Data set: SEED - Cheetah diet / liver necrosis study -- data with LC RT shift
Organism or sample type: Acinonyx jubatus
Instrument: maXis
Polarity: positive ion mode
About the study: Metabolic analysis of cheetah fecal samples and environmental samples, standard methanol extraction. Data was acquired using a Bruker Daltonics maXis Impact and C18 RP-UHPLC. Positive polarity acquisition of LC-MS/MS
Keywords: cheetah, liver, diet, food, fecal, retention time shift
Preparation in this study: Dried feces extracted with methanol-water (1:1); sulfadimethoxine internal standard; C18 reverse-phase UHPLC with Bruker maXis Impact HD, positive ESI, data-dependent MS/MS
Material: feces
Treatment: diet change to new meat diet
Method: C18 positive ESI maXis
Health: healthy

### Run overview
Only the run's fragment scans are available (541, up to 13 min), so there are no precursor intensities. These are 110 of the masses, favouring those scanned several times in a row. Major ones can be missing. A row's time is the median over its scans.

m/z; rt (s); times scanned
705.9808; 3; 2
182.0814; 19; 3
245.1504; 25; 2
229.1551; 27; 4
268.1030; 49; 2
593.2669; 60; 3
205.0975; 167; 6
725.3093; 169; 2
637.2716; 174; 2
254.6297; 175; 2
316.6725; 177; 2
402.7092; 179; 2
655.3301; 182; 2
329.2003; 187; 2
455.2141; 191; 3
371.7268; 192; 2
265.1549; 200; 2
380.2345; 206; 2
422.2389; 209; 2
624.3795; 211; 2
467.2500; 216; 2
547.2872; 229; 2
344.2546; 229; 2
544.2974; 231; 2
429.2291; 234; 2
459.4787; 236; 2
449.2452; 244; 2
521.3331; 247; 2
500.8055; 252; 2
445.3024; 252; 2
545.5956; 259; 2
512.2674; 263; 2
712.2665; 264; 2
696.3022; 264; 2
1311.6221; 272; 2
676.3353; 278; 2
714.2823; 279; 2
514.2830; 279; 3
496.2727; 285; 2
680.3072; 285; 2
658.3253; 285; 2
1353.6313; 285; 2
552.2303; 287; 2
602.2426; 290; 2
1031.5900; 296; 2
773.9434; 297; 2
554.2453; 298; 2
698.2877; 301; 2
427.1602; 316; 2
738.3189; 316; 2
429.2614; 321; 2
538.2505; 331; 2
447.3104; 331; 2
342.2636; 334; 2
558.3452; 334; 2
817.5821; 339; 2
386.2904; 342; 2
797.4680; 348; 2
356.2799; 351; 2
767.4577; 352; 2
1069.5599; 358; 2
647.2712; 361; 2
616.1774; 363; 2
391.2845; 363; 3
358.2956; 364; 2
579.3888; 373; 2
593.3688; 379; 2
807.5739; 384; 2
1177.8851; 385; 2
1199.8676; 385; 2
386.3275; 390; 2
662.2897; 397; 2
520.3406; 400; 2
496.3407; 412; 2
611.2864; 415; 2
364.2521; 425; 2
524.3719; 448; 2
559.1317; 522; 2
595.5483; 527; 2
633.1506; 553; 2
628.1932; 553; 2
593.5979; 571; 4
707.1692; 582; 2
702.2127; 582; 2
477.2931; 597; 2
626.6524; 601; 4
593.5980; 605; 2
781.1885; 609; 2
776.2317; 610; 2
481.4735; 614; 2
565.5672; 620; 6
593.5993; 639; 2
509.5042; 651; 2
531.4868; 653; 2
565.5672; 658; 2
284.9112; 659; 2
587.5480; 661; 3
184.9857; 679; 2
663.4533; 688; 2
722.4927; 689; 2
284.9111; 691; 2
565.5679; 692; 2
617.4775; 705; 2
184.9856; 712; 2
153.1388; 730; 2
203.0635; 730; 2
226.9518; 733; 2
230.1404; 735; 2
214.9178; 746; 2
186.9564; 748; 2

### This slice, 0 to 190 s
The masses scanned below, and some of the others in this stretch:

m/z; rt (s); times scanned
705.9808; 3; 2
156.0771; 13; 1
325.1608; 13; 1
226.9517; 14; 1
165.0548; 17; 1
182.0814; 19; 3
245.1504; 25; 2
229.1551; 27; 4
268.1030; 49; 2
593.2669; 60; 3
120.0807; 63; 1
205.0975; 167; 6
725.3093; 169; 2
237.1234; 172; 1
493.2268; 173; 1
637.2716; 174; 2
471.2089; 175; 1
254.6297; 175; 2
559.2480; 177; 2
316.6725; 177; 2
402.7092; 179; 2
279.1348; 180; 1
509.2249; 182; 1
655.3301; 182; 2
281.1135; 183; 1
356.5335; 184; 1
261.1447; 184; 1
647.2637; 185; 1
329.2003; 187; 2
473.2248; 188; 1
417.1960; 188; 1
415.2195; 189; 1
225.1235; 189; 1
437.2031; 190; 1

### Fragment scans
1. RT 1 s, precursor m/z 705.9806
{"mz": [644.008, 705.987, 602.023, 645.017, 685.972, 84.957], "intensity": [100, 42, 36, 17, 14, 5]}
Formula C19H22FNO20S2 ([M+K]+), rings plus double bonds: 9. No structure assigned.
Peaks:
  705.987: C19H22FKNO20S2+ precursor
  685.972: C19H21KNO20S2+ loss of HF
  644.008: C19H22FKO19S+•
  602.023: C17H22FKNO17S+
  84.957: H2FS2+

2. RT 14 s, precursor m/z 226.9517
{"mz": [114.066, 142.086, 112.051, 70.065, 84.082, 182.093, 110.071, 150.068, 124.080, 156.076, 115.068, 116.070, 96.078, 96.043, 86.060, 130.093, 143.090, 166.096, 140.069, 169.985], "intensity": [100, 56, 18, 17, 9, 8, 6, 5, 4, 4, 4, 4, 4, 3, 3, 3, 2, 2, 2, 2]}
Likely salt cluster ion. This scan alone may not settle the call.

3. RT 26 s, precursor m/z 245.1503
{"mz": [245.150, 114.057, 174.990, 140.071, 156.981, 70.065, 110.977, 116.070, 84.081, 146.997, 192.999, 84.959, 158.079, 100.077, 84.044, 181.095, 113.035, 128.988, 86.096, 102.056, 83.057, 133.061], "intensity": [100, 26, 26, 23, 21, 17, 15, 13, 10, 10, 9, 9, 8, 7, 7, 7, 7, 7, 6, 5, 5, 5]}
Ion formula C11H21N2O4+; adduct and structure open. This scan alone may not settle the call.

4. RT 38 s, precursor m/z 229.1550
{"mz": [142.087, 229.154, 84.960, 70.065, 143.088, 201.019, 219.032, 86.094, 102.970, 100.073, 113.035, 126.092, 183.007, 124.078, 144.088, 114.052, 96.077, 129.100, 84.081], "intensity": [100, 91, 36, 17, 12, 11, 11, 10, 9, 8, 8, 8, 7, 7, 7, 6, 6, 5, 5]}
Ion formula C11H21N2O3+; adduct and structure open. This scan alone may not settle the call.
Peaks:
  229.154: C11H21N2O3+ precursor
  142.087: C7H12NO2+ loss of C4H9NO
  113.035: C4H5N2O2+
  84.081: C5H10N+
  70.065: C4H8N+
Chance of each structure for C11H20N2O3 [M]+:
  Tmap, CC(C(=O)N1CCCC1C(=O)[O-])[N+](C)(C)C (0.25)
  something else (0.75)

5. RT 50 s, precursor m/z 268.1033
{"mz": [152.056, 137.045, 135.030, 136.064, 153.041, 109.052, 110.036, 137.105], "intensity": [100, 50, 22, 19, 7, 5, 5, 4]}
C10H14N5O4+; most likely C10H13N5O4 as [M+H]+. No structure assigned. Class: Purine nucleosides.
Peaks:
  153.041: C5H5N4O2+
  152.056: C5H6N5O+
  137.045: C5H5N4O+
  135.030: C5H3N4O+
  110.036: C4H4N3O+
  109.052: C4H5N4+
Chance of each structure for C10H13N5O4 [M+H]+:
  2'-Deoxyguanosine, N=c1nc(O)c2ncn(C3CC(O)C(CO)O3)c2[nH]1 (0.14)
  something else (0.86)

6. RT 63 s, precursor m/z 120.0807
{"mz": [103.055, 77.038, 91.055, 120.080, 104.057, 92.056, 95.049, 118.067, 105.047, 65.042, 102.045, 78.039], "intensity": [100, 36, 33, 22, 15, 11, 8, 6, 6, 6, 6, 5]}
Ion formula C8H10N+; adduct and structure open. This scan alone may not settle the call.
Peaks:
  120.080: C8H10N+ precursor
  103.055: C8H7+ loss of NH3
  91.055: C7H7+ loss of CH3N
  77.038: C6H5+ loss of C2H5N

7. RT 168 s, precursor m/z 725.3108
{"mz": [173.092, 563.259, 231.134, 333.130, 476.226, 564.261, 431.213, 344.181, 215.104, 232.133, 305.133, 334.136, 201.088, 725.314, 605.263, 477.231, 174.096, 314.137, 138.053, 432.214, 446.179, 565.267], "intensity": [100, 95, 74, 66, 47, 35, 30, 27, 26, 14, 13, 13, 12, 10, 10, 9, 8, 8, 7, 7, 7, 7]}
Ion formula probably C29H49N4O17+.
Peaks:
  725.314: C29H49N4O17+ precursor
  476.226: C20H34N3O10+
  344.181: C15H26N3O6+
  333.130: C13H21N2O8+
  232.133: C14H18NO2+
  231.134: C10H19N2O4+
  215.104: C12H13N3O+•
  201.088: C8H13N2O4+
  173.092: C7H13N2O3+

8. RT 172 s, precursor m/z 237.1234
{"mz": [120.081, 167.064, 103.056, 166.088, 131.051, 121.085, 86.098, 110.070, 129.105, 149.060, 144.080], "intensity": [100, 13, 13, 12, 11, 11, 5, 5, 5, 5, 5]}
C12H17N2O3+; most likely C12H16N2O3 as [M+H]+. No structure assigned. Class: Carboxylic acids and derivatives. This scan alone may not settle the call.
Peaks:
  149.060: C9H9O2+ loss of C3H8N2O
  120.081: C8H10N+
Chance of each structure for C12H16N2O3 [M+H]+:
  Ala-phe, CC(N)C(=O)NC(Cc1ccccc1)C(=O)O (0.15)
  something else (0.85)

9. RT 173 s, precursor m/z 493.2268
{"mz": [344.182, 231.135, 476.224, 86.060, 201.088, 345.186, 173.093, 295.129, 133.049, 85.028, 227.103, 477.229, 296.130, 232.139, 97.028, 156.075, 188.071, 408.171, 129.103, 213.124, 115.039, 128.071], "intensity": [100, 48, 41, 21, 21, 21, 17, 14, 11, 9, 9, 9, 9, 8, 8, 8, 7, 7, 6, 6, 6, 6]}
Low-mass fragments fit 128.071 C6H10NO2+, 115.039 C5H7O3+, 86.060 C4H8NO+, 85.028 C4H5O2+.

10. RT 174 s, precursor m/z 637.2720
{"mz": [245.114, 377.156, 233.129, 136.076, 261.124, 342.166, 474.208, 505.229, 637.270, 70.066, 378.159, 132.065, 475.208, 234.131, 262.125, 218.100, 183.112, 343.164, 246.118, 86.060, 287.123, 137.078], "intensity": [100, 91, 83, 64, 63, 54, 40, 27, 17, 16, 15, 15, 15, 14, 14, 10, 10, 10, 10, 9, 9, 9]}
C29H41N4O12+; most likely C29H40N4O12 as [M+H]+. No structure assigned. Class: Carboxylic acids and derivatives.
Peaks:
  637.270: C29H41N4O12+ precursor
  505.229: C24H33N4O8+
  475.208: C24H31N2O8+
  474.208: C20H32N3O10+
  377.156: C15H25N2O9+
  343.164: C19H23N2O4+
  342.166: C15H24N3O6+
  287.123: C12H19N2O6+
  261.124: C14H17N2O3+
  245.114: C10H17N2O5+
  233.129: C13H17N2O2+
  183.112: C9H15N2O2+
  136.076: C8H10NO+
  132.065: C5H10NO3+
  86.060: C4H8NO+
  70.066: C4H8N+

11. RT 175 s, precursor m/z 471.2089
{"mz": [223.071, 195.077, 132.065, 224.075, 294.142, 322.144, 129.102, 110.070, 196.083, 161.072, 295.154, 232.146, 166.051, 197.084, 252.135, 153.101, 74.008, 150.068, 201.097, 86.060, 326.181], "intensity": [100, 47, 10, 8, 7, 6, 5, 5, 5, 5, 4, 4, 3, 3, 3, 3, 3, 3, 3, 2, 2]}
Low-mass fragments fit 132.065 C5H10NO3+. Ranked ion formulas (unconfirmed): C20H31N4O9+ 0.09.

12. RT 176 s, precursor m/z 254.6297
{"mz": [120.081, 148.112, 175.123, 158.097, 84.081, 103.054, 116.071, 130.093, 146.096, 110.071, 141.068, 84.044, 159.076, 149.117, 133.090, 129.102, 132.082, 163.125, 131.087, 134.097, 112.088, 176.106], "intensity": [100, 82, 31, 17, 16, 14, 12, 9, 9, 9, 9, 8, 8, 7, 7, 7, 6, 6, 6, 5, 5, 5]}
No annotation.

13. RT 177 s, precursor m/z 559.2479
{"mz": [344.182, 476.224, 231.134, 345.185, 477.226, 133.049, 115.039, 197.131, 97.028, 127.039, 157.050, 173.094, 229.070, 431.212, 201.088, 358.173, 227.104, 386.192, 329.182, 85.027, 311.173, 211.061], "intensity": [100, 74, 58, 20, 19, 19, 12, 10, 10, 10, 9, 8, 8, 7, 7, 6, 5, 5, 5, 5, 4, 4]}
Low-mass fragments fit 127.039 C6H7O3+, 115.039 C5H7O3+, 97.028 C5H5O2+.

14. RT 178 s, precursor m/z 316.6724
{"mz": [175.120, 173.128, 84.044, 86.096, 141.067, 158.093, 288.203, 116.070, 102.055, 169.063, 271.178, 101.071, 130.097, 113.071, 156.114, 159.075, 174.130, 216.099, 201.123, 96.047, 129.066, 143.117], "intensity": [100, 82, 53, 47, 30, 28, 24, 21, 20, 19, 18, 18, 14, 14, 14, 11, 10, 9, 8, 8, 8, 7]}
Low-mass fragments fit 116.070 C5H10NO2+, 113.071 C5H9N2O+, 102.055 C4H8NO2+, 101.071 C4H9N2O+, 86.096 C5H12N+, 84.044 C4H6NO+. Possible markers: 86.096 (leucine or isoleucine immonium), 84.044 (glutamate or glutamine fragment).

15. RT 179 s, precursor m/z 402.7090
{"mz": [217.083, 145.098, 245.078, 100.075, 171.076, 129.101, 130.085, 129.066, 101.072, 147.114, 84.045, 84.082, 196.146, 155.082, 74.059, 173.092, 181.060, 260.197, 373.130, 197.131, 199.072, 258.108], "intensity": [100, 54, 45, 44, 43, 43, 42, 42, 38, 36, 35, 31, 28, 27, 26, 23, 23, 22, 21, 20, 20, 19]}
Low-mass fragments fit 173.092 C7H13N2O3+, 171.076 C7H11N2O3+, 155.082 C7H11N2O2+, 129.066 C5H9N2O2+, 101.072 C4H9N2O+, 84.082 C5H10N+, 84.045 C4H6NO+. Possible markers: 84.082 (lysine or pipecolate immonium), 84.045 (glutamate or glutamine fragment).

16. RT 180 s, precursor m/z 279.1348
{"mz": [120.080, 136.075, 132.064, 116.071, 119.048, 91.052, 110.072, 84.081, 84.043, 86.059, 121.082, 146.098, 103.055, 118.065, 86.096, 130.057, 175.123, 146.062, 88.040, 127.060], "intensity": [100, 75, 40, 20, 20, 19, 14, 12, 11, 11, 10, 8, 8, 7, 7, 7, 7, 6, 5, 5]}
[M+H]+ of C14H18N2O4; a weak lead is tyrosyl-proline, NC(Cc1ccc(O)cc1)C(=O)N1CCCC1C(=O)O or something close to it. Class: Carboxylic acids and derivatives.
Peaks:
  175.123: C11H15N2+
  136.075: C8H10NO+
  120.080: C8H10N+
  119.048: C8H7O+
  118.065: C8H8N+
  116.071: C5H10NO2+
  103.055: C8H7+
  86.096: C5H12N+
  86.059: C4H8NO+
  84.081: C5H10N+
  84.043: C4H6NO+

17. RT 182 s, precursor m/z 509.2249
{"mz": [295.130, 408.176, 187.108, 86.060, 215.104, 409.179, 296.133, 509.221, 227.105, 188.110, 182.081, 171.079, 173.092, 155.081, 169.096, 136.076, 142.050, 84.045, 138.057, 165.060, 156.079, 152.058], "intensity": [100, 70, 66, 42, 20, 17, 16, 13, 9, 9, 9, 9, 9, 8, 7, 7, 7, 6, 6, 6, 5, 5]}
Low-mass fragments fit 173.092 C7H13N2O3+, 142.050 C6H8NO3+, 136.076 C8H10NO+, 86.060 C4H8NO+, 84.045 C4H6NO+.

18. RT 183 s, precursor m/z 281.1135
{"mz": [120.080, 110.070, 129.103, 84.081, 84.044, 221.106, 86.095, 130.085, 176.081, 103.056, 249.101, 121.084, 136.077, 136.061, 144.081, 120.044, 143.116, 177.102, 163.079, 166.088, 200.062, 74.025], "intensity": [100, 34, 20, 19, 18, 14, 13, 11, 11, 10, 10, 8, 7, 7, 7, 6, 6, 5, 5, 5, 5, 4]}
C13H17N2O5+; most likely C13H16N2O5 as [M+H]+. No structure assigned. This scan alone may not settle the call.
Peaks:
  177.102: C10H13N2O+
  144.081: C10H10N+
  136.061: C4H10NO4+
  120.080: C8H10N+
  120.044: C7H6NO+
  86.095: C5H12N+
  84.081: C5H10N+
  84.044: C4H6NO+
Chance of each structure for C13H16N2O5 [M+H]+:
  beta-aspartyl-phenylalanine, NC(CC(=O)NC(Cc1ccccc1)C(=O)O)C(=O)O (0.48)
  Asp-Phe, NC(CC(=O)O)C(=O)NC(Cc1ccccc1)C(=O)O (0.05)
  something else (0.47)

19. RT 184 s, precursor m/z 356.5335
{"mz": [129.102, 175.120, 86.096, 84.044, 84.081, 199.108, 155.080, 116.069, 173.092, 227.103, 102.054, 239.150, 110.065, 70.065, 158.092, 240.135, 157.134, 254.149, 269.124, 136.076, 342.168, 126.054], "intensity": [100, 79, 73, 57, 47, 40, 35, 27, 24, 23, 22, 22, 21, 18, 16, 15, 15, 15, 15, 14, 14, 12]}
Low-mass fragments fit 136.076 C8H10NO+, 129.102 C6H13N2O+, 86.096 C5H12N+, 84.081 C5H10N+, 84.044 C4H6NO+, 70.065 C4H8N+. Possible markers: 86.096 (leucine or isoleucine immonium), 84.081 (lysine or pipecolate immonium), 84.044 (glutamate or glutamine fragment).

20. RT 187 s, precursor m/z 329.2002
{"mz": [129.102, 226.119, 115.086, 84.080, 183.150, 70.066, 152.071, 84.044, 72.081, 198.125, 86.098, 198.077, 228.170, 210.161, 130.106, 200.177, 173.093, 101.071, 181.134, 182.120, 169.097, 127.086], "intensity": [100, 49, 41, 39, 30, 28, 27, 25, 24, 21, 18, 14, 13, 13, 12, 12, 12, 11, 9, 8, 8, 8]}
Low-mass fragments fit 152.071 C8H10NO2+, 129.102 C6H13N2O+, 115.086 C5H11N2O+, 101.071 C4H9N2O+, 84.080 C5H10N+, 84.044 C4H6NO+, 72.081 C4H10N+, 70.066 C4H8N+. Possible markers: 84.080 (lysine or pipecolate immonium), 84.044 (glutamate or glutamine fragment), 70.066 (proline immonium).

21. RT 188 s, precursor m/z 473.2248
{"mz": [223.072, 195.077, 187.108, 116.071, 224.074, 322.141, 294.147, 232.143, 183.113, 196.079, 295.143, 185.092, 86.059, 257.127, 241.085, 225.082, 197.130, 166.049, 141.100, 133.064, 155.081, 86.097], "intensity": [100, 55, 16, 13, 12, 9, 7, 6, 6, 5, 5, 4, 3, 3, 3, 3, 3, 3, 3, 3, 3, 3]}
Low-mass fragments fit 116.071 C5H10NO2+. Ranked ion formulas (unconfirmed): C20H33N4O9+ 0.09.

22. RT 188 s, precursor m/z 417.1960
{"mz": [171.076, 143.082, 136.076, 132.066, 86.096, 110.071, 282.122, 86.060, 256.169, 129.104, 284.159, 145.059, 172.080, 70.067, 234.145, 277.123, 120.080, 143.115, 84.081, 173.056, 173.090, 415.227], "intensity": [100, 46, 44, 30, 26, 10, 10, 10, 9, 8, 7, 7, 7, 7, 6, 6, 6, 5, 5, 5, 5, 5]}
Ion formula probably C17H29N4O8+. This scan alone may not settle the call.
Peaks:
  234.145: C9H20N3O4+
  173.056: C6H9N2O4+
  171.076: C7H11N2O3+
  143.082: C6H11N2O2+
  136.076: C8H10NO+
  132.066: C5H10NO3+
  110.071: C5H8N3+
  86.096: C5H12N+
  86.060: C4H8NO+
  84.081: C5H10N+

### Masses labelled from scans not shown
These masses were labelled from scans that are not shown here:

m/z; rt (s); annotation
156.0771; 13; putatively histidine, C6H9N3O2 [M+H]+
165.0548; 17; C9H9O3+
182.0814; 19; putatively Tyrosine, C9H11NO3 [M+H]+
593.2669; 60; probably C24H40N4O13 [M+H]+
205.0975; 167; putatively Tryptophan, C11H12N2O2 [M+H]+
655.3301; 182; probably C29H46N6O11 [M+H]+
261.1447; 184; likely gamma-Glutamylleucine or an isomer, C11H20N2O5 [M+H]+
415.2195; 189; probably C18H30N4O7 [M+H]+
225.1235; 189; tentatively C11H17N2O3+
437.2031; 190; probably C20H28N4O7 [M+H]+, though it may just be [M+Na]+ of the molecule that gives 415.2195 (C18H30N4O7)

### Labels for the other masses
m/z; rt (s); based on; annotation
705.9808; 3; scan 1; probably C19H22FNO20S2 [M+K]+
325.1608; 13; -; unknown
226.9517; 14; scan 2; probably a salt cluster ion
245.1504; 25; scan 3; probably C11H21N2O4+
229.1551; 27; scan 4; probably C11H21N2O3+
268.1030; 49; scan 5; probably C10H13N5O4 [M+H]+
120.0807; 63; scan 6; probably C8H10N+
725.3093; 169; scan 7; tentatively C29H49N4O17+
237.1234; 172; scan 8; probably C12H16N2O3 [M+H]+
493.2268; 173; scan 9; unknown
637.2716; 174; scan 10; probably C29H40N4O12 [M+H]+
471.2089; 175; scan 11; unknown
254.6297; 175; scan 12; unknown
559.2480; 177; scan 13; unknown
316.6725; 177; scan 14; unknown
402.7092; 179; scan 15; unknown
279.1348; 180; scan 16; tentatively tyrosyl-proline or an isomer, C14H18N2O4 [M+H]+
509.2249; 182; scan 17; unknown
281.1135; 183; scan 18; probably C13H16N2O5 [M+H]+
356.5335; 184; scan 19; unknown
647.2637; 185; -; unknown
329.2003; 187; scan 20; unknown
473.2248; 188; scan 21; unknown
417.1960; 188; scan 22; tentatively C17H29N4O8+